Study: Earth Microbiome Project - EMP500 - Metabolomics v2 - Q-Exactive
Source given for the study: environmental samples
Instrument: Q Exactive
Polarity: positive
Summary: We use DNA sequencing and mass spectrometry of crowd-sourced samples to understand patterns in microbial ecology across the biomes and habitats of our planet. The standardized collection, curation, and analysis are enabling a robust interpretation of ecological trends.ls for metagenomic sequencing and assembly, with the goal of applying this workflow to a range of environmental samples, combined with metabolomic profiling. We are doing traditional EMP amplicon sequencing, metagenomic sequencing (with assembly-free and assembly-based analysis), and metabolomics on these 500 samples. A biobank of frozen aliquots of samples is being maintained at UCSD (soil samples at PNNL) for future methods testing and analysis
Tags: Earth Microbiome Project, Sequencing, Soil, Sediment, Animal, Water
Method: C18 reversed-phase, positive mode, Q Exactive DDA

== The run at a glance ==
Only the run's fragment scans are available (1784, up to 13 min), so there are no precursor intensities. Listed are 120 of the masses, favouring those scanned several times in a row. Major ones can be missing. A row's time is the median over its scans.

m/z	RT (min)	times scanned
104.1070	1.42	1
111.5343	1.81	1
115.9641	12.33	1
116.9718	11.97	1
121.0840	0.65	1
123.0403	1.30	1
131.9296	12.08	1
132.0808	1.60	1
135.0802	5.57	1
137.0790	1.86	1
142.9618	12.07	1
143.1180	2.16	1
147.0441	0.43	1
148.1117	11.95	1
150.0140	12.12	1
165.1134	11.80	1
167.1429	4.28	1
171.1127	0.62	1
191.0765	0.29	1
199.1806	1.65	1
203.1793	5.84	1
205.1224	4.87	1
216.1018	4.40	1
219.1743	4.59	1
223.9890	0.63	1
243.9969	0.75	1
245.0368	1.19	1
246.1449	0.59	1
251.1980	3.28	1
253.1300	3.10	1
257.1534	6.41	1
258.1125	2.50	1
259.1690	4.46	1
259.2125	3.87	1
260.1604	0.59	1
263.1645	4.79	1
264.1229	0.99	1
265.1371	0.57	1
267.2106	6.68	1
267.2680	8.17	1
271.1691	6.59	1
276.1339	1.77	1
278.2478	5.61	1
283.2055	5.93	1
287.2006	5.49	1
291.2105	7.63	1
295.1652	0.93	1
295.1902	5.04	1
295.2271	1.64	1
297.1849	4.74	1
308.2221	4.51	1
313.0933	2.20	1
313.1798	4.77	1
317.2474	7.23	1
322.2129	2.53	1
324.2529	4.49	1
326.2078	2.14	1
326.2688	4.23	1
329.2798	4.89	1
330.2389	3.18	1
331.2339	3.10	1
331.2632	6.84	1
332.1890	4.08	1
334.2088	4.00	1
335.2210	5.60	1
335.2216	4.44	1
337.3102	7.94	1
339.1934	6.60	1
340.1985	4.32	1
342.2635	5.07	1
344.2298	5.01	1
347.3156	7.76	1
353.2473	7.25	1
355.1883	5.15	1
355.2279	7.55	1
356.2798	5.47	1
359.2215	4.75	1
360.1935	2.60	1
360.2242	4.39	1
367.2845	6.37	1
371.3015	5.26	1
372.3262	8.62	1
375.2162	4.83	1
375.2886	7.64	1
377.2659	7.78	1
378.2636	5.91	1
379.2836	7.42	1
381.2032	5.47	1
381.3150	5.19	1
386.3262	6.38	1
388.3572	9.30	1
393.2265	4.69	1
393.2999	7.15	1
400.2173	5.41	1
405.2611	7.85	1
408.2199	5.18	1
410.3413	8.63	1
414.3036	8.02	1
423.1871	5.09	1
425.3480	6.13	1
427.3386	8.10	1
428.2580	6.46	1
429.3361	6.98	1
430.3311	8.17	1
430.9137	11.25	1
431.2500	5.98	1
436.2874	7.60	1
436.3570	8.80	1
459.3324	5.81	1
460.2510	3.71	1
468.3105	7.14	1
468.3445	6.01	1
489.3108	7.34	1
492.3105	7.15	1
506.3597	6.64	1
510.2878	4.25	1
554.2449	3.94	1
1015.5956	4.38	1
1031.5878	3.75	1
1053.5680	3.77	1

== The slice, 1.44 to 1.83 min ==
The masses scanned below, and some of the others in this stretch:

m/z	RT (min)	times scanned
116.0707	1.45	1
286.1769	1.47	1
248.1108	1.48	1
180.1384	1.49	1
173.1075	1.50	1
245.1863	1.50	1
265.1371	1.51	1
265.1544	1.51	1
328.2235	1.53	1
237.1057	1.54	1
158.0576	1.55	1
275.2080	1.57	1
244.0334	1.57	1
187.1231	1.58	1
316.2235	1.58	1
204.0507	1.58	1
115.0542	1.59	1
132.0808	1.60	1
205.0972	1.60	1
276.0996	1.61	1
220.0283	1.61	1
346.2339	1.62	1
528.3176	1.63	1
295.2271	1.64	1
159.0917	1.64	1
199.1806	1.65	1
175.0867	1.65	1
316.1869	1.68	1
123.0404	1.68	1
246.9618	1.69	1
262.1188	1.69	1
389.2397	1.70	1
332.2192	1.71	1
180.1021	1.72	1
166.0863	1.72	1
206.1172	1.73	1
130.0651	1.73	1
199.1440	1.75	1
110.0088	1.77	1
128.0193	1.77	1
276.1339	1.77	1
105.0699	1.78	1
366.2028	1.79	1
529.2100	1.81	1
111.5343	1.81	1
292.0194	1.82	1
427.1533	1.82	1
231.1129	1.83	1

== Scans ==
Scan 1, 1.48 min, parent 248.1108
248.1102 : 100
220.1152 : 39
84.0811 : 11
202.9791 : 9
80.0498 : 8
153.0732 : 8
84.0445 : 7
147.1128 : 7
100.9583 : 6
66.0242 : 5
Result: Losses from the precursor: CO to 220.1152. Candidate ion formulas, none certain: C14H18NOS+ 0.58. The first would be C14H17NOS as [M+H]+. Assuming C14H18NOS+: fragment formulas: 220.1152 C13H18NS+, 153.0732 C9H13S+, 84.0811 C5H10N+, 84.0445 C4H6NO+, 80.0498 C5H6N+.

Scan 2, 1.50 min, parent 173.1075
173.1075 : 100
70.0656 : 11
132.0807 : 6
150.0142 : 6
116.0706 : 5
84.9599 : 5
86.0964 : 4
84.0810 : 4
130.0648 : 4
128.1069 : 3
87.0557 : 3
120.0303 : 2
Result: Ion formula probably C11H13N2+.

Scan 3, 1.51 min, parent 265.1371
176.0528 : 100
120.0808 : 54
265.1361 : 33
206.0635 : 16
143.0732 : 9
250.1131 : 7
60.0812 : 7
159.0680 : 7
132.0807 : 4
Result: Losses from the precursor: C3H9N to 206.0635. Candidate ion formulas, none certain: C14H21N2OS+ 0.65. The first would be C14H20N2OS as [M+H]+. Assuming C14H21N2OS+: peaks explained: 206.0635 C11H12NOS+, 176.0528 C10H10NS+, 120.0808 C8H10N+, 60.0812 C3H10N+.

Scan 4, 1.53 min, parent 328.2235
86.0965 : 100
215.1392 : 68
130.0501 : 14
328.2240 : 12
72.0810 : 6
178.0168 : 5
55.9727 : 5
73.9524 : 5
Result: Composition C16H30N3O4+; not identified further.
Assigned peaks:
- m/z 72.0810 C4H10N+
- m/z 86.0965 C5H12N+
- m/z 130.0501 C5H8NO3+
- m/z 215.1392 C10H19N2O3+
- m/z 328.2240 C16H30N3O4+ precursor

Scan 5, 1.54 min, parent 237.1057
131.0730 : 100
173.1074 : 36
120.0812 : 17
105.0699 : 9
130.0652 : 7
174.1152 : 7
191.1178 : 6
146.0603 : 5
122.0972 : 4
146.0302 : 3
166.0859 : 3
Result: C12H17N2OS+ fits the precursor's mass; [M+H]+ of C12H16N2OS. Structure not assigned.
Assigned peaks:
- m/z 105.0699 C8H9+
- m/z 120.0812 C8H10N+
- m/z 130.0652 C9H8N+
- m/z 131.0730 C9H9N+•
- m/z 146.0603 C9H8NO+
- m/z 173.1074 C11H13N2+
- m/z 191.1178 C11H15N2O+

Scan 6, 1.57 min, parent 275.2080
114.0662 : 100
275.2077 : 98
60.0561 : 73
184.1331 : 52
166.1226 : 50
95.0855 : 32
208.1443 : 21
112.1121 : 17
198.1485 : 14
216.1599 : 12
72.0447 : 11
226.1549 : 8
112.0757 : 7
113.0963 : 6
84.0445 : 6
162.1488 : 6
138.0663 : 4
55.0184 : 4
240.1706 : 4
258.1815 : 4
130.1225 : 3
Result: The ion is best explained as C12H27N4O3+.
Assigned peaks:
- m/z 72.0447 C3H6NO+
- m/z 84.0445 C4H6NO+
- m/z 95.0855 C7H11+
- m/z 112.0757 C6H10NO+
- m/z 112.1121 C7H14N+
- m/z 113.0963 C7H13O+
- m/z 114.0662 C4H8N3O+
- m/z 138.0663 C6H8N3O+
- m/z 162.1488 C8H20NO2+
- m/z 166.1226 C10H16NO+
- m/z 184.1331 C10H18NO2+
- m/z 198.1485 C11H20NO2+
- m/z 208.1443 C11H18N3O+
- m/z 216.1599 C11H22NO3+
- m/z 226.1549 C11H20N3O2+
- m/z 275.2077 C12H27N4O3+ precursor

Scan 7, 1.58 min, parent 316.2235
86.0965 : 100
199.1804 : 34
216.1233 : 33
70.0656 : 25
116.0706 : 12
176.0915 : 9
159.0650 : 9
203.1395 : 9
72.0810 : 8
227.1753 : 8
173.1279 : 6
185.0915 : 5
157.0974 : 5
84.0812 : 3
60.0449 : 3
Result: C15H30N3O4+; most likely C15H29N3O4 as [M+H]+. No structure assigned.
Candidates for C15H29N3O4 [M+H]+, with the chance of each:
- Ile-Ile-Ala, CCC(C)C(N)C(=O)NC(C(=O)NC(C)C(=O)O)C(C)CC 0.08
- Leu-Leu-Ala, CC(C)CC(N)C(=O)NC(CC(C)C)C(=O)NC(C)C(=O)O 0.06
- Ile-Leu-Ala, CCC(C)C(N)C(=O)NC(CC(C)C)C(=O)NC(C)C(=O)O 0.06
- Leu-Ile-Ala, CCC(C)C(NC(=O)C(N)CC(C)C)C(=O)NC(C)C(=O)O 0.05
- none of these 0.75
Assigned peaks:
- m/z 70.0656 C4H8N+
- m/z 72.0810 C4H10N+
- m/z 86.0965 C5H12N+
- m/z 116.0706 C5H10NO2+
- m/z 157.0974 C7H13N2O2+
- m/z 159.0650 C7H11O4+
- m/z 173.1279 C8H17N2O2+
- m/z 176.0915 C7H14NO4+
- m/z 185.0915 C8H13N2O3+
- m/z 199.1804 C11H23N2O+
- m/z 203.1395 C9H19N2O3+
- m/z 216.1233 C10H18NO4+
- m/z 227.1753 C12H23N2O2+

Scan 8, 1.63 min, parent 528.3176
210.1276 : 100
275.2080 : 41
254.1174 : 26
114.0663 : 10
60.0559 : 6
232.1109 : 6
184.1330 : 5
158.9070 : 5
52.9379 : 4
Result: Small ions: 114.0663 C4H8N3O+. Candidate ion formulas, none certain: C28H42N5O5+ 0.25.

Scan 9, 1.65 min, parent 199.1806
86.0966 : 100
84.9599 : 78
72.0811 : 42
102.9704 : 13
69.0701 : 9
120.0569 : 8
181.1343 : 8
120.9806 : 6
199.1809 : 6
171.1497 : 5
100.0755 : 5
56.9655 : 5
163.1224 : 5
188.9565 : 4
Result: Composition C11H23N2O+; not identified further. This scan alone may not settle the call.
Assigned peaks:
- m/z 69.0701 C5H9+
- m/z 72.0811 C4H10N+
- m/z 86.0966 C5H12N+
- m/z 100.0755 C5H10NO+
- m/z 171.1497 C9H19N2O+
- m/z 199.1809 C11H23N2O+ precursor

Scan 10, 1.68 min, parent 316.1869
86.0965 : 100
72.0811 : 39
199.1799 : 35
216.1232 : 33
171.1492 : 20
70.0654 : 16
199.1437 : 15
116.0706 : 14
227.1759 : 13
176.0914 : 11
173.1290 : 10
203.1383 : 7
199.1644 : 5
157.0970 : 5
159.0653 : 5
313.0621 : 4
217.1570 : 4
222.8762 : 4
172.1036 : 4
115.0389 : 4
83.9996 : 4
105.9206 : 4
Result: C14H26N3O5+; most likely C14H25N3O5 as [M+H]+. No structure assigned.
Assigned peaks:
- m/z 70.0654 C4H8N+
- m/z 72.0811 C4H10N+
- m/z 86.0965 C5H12N+
- m/z 115.0389 C5H7O3+
- m/z 116.0706 C5H10NO2+
- m/z 157.0970 C7H13N2O2+
- m/z 159.0653 C7H11O4+
- m/z 171.1492 C9H19N2O+
- m/z 173.1290 C8H17N2O2+
- m/z 176.0914 C7H14NO4+
- m/z 199.1437 C10H19N2O2+
- m/z 199.1799 C11H23N2O+
- m/z 203.1383 C9H19N2O3+
- m/z 216.1232 C10H18NO4+
- m/z 227.1759 C12H23N2O2+

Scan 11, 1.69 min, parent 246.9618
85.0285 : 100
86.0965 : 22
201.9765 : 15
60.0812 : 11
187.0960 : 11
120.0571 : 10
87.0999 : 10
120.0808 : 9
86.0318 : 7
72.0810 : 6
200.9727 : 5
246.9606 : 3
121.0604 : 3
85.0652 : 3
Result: Not annotated.

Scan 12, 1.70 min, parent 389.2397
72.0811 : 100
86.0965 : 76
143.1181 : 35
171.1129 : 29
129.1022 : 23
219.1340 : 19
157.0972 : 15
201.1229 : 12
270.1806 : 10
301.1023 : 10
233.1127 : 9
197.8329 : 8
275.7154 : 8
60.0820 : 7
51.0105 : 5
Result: C17H33N4O6+; most likely C17H32N4O6 as [M+H]+. No structure assigned.
Candidates for C17H32N4O6 [M+H]+, with the chance of each:
- CCC(C)C(NC(=O)CN)C(=O)NC(C(=O)NC(C(=O)O)C(C)O)C(C)C (in silico) 0.13
- none of these 0.87
Assigned peaks:
- m/z 72.0811 C4H10N+
- m/z 86.0965 C5H12N+
- m/z 129.1022 C6H13N2O+
- m/z 143.1181 C7H15N2O+
- m/z 157.0972 C7H13N2O2+
- m/z 171.1129 C8H15N2O2+
- m/z 201.1229 C9H17N2O3+
- m/z 219.1340 C9H19N2O4+
- m/z 233.1127 C9H17N2O5+
- m/z 270.1806 C13H24N3O3+

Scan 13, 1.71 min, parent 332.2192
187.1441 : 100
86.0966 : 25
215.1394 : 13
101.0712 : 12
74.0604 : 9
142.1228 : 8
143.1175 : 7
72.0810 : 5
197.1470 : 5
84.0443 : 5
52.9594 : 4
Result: C15H30N3O5+; most likely C15H29N3O5 as [M+H]+. No structure assigned.
Candidates for C15H29N3O5 [M+H]+, with the chance of each:
- Thr-Leu-Val, CC(C)CC(NC(=O)C(N)C(C)O)C(=O)NC(C(=O)O)C(C)C 0.16
- Thr-Ile-Val, CCC(C)C(NC(=O)C(N)C(C)O)C(=O)NC(C(=O)O)C(C)C 0.11
- none of these 0.73
Assigned peaks:
- m/z 72.0810 C4H10N+
- m/z 74.0604 C3H8NO+
- m/z 84.0443 C4H6NO+
- m/z 86.0966 C5H12N+
- m/z 101.0712 C4H9N2O+
- m/z 142.1228 C8H16NO+
- m/z 143.1175 C7H15N2O+
- m/z 187.1441 C9H19N2O2+
- m/z 215.1394 C10H19N2O3+

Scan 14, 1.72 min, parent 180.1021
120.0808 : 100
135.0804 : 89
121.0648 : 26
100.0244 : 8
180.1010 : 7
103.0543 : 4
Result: Likely Methyl l-phenylalaninate, COC(=O)C(N)Cc1ccccc1 (C10H13NO2, [M+H]+).
Candidates for C10H13NO2 [M+H]+, with the chance of each:
- Methyl l-phenylalaninate, COC(=O)C(N)Cc1ccccc1 0.78
- none of these 0.22
Assigned peaks:
- m/z 120.0808 C8H10N+ phenylalanine immonium
- m/z 121.0648 C8H9O+
- m/z 135.0804 C9H11O+
- m/z 180.1010 C10H14NO2+ precursor

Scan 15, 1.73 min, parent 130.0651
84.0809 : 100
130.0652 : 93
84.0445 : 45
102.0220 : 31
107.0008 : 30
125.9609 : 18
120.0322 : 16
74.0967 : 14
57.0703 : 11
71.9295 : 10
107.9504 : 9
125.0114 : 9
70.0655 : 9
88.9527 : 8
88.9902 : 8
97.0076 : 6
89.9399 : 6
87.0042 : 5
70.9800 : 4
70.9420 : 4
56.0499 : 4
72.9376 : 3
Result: Ion formula probably C9H8N+. This scan alone may not settle the call. Some main peaks are unassigned, so the spectrum may be mixed.

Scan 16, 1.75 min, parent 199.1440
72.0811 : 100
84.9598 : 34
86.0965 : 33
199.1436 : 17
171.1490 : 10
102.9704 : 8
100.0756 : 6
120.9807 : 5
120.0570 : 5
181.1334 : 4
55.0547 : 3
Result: Composition C10H19N2O2+; not identified further.
Candidates, with the chance of each:
- 3,6-Diisopropylpiperazine-2,5-dione, CC(C)C1NC(=O)C(C(C)C)NC1=O as [M+H]+ 0.21
- Valylvaline, CC(C)C(N)C(=O)NC(C(=O)O)C(C)C as [M+H-H2O]+ 0.06
- 3-propan-2-yl-6-propylpiperazine-2,5-dione, CCCC1NC(=O)C(C(C)C)NC1=O as [M+H]+ 0.04
- none of these 0.69
Assigned peaks:
- m/z 72.0811 C4H10N+
- m/z 86.0965 C5H12N+
- m/z 100.0756 C5H10NO+
- m/z 171.1490 C9H19N2O+
- m/z 199.1436 C10H19N2O2+ precursor

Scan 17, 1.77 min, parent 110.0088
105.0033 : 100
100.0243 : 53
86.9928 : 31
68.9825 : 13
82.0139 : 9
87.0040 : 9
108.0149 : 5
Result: Likely magnesium adduct ion: MgC3H4NO2+.

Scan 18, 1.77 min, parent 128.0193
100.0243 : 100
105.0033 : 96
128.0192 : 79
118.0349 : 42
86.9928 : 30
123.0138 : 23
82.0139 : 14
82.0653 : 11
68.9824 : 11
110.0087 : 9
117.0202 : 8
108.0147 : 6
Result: Likely magnesium adduct ion: MgC3H6NO3+.

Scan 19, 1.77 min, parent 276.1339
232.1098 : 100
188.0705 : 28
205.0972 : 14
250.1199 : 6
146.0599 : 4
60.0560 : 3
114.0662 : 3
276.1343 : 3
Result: Composition C14H18N3O3+; not identified further.

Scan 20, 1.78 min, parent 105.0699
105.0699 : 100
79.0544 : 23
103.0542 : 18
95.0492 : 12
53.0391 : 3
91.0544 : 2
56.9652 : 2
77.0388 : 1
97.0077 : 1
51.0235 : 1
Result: Composition C8H9+; not identified further.

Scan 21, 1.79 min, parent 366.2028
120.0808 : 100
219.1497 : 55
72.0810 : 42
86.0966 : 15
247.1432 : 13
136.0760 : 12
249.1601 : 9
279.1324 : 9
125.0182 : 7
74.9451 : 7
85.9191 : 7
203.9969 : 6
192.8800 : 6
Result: C18H28N3O5+; most likely C18H27N3O5 as [M+H]+. No structure assigned. Likely class: Polypeptides.
Assigned peaks:
- m/z 72.0810 C4H10N+
- m/z 86.0966 C5H12N+
- m/z 120.0808 C8H10N+
- m/z 136.0760 C8H10NO+
- m/z 219.1497 C13H19N2O+
- m/z 247.1432 C14H19N2O2+
- m/z 249.1601 C14H21N2O2+

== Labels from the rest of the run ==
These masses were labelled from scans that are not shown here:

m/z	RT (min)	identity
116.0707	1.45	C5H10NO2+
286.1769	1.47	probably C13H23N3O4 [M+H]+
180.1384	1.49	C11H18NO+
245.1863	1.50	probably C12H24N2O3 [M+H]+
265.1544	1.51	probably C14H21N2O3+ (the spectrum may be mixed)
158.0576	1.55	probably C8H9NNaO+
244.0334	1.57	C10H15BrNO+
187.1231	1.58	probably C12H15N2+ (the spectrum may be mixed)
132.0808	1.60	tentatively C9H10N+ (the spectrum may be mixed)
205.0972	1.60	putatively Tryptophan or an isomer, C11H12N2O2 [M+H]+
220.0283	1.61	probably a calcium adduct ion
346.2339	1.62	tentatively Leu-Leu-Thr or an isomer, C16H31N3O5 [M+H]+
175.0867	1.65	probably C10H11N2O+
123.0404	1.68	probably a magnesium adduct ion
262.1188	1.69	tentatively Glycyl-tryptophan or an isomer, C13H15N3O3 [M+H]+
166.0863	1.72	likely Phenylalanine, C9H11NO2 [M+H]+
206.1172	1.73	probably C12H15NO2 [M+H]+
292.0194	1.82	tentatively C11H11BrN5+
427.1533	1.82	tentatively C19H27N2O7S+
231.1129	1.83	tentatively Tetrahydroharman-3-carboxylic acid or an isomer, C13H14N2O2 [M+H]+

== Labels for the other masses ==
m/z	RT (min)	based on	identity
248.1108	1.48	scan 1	unassigned
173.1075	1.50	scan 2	tentatively C11H13N2+
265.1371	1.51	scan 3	unassigned
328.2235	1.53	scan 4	C16H30N3O4+
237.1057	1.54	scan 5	probably C12H16N2OS [M+H]+
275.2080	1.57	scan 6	C12H27N4O3+
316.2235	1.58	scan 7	probably C15H29N3O4 [M+H]+
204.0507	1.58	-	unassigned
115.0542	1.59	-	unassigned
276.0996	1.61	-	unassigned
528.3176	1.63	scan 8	unassigned
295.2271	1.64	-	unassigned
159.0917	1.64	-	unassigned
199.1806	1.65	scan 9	probably C11H23N2O+
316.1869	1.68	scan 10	probably C14H25N3O5 [M+H]+
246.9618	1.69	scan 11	unassigned
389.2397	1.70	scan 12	probably C17H32N4O6 [M+H]+
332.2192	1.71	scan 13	probably C15H29N3O5 [M+H]+
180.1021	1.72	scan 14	likely Methyl l-phenylalaninate, C10H13NO2 [M+H]+
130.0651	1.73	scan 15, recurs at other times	tentatively C9H8N+ (the spectrum may be mixed) (perhaps background, or a peak's tail)
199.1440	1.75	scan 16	C10H19N2O2+
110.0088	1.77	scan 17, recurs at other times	probably a magnesium adduct ion (perhaps background, or a peak's tail)
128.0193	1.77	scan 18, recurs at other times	probably a magnesium adduct ion (perhaps background, or a peak's tail)
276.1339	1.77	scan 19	probably C14H18N3O3+
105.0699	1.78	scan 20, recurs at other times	probably C8H9+ (perhaps background, or a peak's tail)
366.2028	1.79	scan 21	probably C18H27N3O5 [M+H]+
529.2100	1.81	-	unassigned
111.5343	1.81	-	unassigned